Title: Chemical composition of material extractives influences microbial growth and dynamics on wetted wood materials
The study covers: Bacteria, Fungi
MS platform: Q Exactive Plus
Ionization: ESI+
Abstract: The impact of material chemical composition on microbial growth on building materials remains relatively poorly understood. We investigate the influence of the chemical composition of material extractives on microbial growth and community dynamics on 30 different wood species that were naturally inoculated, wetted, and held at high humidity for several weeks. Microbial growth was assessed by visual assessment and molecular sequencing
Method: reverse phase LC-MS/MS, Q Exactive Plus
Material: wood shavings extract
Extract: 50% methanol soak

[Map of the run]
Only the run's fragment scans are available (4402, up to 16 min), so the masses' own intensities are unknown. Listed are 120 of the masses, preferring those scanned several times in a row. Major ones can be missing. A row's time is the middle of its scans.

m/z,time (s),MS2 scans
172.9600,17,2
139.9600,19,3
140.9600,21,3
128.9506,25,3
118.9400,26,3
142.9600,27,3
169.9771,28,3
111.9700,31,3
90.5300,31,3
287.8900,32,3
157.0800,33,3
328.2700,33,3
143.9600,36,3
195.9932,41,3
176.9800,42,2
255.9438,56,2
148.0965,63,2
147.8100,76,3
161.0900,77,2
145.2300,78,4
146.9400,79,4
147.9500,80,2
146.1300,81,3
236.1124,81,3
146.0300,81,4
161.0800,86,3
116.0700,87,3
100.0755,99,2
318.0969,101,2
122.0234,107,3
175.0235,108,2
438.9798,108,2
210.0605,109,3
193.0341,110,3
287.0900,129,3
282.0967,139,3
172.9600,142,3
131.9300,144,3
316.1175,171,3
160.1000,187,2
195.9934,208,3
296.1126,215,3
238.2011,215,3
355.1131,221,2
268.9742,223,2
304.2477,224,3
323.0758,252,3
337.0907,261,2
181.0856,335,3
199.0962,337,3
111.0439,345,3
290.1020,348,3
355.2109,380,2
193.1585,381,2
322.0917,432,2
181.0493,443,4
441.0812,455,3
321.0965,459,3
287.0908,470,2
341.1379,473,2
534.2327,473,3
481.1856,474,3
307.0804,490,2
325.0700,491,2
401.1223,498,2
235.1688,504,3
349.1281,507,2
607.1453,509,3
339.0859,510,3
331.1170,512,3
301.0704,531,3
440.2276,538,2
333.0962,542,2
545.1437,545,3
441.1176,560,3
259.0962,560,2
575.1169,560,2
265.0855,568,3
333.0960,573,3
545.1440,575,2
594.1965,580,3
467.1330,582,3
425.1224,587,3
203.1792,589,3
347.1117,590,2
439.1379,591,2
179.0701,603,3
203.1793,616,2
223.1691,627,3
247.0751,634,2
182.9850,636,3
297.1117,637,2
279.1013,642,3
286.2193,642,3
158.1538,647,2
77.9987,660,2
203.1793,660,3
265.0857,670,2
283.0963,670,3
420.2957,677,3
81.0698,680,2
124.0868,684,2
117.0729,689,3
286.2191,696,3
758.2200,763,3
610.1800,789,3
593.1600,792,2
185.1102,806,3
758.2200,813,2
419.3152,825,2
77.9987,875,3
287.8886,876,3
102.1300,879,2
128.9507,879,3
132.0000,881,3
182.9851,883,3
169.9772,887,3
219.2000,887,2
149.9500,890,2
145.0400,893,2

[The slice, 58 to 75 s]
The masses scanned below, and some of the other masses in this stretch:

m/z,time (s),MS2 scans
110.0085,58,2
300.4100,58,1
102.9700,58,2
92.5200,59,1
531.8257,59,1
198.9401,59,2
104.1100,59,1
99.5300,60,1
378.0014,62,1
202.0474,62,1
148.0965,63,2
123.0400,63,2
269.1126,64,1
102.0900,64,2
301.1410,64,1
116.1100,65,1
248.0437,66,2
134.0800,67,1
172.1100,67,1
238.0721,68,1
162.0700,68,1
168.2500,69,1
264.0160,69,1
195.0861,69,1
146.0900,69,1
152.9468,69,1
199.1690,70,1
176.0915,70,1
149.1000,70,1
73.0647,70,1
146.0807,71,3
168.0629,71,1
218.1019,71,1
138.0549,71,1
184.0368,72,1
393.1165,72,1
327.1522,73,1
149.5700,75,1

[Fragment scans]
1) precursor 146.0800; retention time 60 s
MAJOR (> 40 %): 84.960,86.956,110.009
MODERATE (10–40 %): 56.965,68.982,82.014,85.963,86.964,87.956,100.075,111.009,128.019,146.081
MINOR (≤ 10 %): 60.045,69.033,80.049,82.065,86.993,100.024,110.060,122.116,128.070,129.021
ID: Neutral losses: CH2O2 to 100.075. By mass alone: 128.070 C6H10NO2+, 100.075 C5H10NO+, 82.065 C5H8N+, 80.049 C5H6N+, 69.033 C4H5O+. No formula scored well. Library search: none.

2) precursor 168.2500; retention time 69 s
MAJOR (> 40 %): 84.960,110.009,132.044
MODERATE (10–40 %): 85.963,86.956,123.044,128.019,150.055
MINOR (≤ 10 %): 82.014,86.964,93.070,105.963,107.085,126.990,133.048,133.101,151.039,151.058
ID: No formula scored well. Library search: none.

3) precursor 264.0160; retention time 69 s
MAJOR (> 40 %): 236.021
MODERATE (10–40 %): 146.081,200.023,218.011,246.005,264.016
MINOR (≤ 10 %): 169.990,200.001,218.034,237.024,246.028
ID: Neutral losses: H2O to 246.005, CO to 236.021, CH2O2 to 218.011. Tentative formulas, best first: C6H13NNaO5P2+ 0.39; C8H10NO7S+ 0.14. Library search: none.

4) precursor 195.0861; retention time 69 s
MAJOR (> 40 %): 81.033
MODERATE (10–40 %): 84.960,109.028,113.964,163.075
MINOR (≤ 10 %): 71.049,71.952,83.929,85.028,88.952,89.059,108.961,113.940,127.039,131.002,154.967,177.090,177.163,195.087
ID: C7H15O6+; most likely C7H14O6 as [M+H]+. No structure assigned. Confidence 0.97.
Candidates for C7H14O6 [M+H]+, with the chance of each:
Quebrachitol, COC1C(O)C(O)C(O)C(O)C1O (0.29)
something else (0.71)
Assigned peaks:
195.087 C7H15O6+ precursor
127.039 C6H7O3+
109.028 C6H5O2+
89.059 C4H9O2+
85.028 C4H5O2+
81.033 C5H5O+
71.049 C4H7O+

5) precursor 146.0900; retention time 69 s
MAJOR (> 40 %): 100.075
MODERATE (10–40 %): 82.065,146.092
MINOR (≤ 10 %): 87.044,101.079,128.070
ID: No formula scored well. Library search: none.

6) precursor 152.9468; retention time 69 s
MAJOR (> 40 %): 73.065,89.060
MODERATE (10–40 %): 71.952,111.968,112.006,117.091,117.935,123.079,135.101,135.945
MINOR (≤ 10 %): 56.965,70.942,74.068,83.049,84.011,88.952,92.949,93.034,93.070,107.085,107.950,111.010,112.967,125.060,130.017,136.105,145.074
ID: No formula scored well. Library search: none.

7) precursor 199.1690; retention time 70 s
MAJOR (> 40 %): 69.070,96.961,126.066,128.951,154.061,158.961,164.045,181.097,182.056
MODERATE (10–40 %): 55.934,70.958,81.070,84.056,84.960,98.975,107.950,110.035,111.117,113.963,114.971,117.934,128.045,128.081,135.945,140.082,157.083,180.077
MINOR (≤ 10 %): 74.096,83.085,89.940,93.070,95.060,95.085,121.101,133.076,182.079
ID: Ion formula probably C12H23O2+. Some main peaks are unassigned, so the spectrum may be mixed.

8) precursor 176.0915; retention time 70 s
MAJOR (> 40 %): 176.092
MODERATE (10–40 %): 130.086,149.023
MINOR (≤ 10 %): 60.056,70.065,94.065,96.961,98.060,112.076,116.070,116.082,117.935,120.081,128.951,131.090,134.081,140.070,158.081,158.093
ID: C7H14NO4+; most likely C7H13NO4 as [M+H]+. No structure assigned. Confidence 0.94.
Assigned peaks:
176.092 C7H14NO4+ precursor
158.081 C7H12NO3+ loss of H2O
140.070 C7H10NO2+ loss of 2 H2O
134.081 C5H12NO3+ loss of C2H2O
130.086 C6H12NO2+ loss of CH2O2
116.070 C5H10NO2+ loss of C2H4O2
112.076 C6H10NO+ loss of CH2O2 + H2O
98.060 C5H8NO+ loss of C2H6O3
94.065 C6H8N+
70.065 C4H8N+

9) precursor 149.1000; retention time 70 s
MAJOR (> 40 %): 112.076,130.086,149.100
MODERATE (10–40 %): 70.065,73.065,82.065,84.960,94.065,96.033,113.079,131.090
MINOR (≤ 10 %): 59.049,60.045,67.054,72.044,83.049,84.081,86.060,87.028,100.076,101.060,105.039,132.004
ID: Composition C6H14NO3+; not identified further. The selected precursor is its M+1 isotope peak. Confidence 0.98.

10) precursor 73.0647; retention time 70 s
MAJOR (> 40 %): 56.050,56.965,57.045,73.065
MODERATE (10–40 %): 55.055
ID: C4H9O+; most likely C4H8O as [M+H]+. No structure assigned.

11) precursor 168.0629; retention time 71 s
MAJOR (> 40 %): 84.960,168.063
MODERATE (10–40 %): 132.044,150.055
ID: Composition C6H11NNaO3+; not identified further. Another ion of the same compound would help confirm this. Some main peaks are unassigned, so the spectrum may be mixed.

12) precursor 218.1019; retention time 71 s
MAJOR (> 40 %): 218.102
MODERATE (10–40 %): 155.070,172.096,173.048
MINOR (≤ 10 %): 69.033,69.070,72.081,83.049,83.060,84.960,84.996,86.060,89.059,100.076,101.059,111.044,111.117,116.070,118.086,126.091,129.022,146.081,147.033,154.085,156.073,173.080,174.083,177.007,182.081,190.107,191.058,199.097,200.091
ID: C9H16NO5+; most likely C9H15NO5 as [M+H]+. No structure assigned. Confidence 0.77.
Assigned peaks:
218.102 C9H16NO5+ precursor
190.107 C8H16NO4+ loss of CO
182.081 C9H12NO3+ loss of 2 H2O
173.080 C8H13O4+ loss of CH3NO
172.096 C8H14NO3+ loss of CH2O2
155.070 C8H11O3+ loss of CH5NO2
154.085 C8H12NO2+ loss of CH2O2 + H2O
146.081 C6H12NO3+ loss of C3H4O2
126.091 C7H12NO+ loss of C2H4O4
118.086 C5H12NO2+
116.070 C5H10NO2+
111.117 C8H15+
111.044 C6H7O2+
101.059 C5H9O2+
100.076 C5H10NO+
89.059 C4H9O2+
86.060 C4H8NO+
83.049 C5H7O+
72.081 C4H10N+
69.070 C5H9+
69.033 C4H5O+

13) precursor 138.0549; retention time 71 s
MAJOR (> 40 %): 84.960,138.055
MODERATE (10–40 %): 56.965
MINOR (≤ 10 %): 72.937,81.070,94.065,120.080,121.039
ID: Composition C7H8NO2+; not identified further. A better scan would help confirm this.

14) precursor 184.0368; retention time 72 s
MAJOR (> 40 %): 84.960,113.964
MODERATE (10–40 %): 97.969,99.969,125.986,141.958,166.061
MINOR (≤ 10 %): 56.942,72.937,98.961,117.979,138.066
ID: Composition C6H11KNO3+; not identified further. Another ion of the same compound would help confirm this. Some main peaks are unassigned, so the spectrum may be mixed.

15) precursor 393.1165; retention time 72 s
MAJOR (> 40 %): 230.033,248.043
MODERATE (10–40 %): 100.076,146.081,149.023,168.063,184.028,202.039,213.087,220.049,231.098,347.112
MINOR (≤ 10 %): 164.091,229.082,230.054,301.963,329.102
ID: By mass alone: 146.081 C6H12NO3+, 100.076 C5H10NO+. Tentative formulas, best first: C13H22N4O8P+ 0.09. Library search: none.

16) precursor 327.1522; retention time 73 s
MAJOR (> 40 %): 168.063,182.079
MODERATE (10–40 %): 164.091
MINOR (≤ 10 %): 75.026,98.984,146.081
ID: Ion formula probably C13H24N2NaO6+. Confidence 0.66.
Assigned peaks:
182.079 C7H13NNaO3+
168.063 C6H11NNaO3+
164.091 C6H14NO4+
146.081 C6H12NO3+

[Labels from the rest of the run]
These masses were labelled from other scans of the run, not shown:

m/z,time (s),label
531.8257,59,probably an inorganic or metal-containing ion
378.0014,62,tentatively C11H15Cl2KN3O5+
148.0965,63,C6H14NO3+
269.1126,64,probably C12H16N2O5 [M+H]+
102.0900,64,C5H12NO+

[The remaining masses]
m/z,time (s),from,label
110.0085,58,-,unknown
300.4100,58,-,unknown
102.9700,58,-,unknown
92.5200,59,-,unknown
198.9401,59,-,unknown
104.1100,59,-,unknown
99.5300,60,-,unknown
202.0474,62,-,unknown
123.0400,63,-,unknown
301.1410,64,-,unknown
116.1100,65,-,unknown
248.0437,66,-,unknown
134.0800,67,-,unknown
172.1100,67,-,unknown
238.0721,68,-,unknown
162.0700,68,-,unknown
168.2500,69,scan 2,unknown
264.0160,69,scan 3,unknown
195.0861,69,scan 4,probably C7H14O6 [M+H]+
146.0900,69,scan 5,unknown
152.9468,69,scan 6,unknown
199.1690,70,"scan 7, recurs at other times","tentatively C12H23O2+ (the spectrum may be mixed) (perhaps background, or a peak's tail)"
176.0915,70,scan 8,probably C7H13NO4 [M+H]+
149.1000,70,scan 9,perhaps an isotope peak of C6H14NO3+
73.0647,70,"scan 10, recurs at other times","probably C4H8O [M+H]+ (perhaps background, or a peak's tail)"
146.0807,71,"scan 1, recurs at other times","unknown (perhaps background, or a peak's tail)"
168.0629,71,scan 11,probably C6H11NNaO3+ (the spectrum may be mixed)
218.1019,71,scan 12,probably C9H15NO5 [M+H]+
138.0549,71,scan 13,probably C7H8NO2+
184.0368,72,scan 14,probably C6H11KNO3+ (the spectrum may be mixed)
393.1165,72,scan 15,unknown
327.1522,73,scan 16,tentatively C13H24N2NaO6+
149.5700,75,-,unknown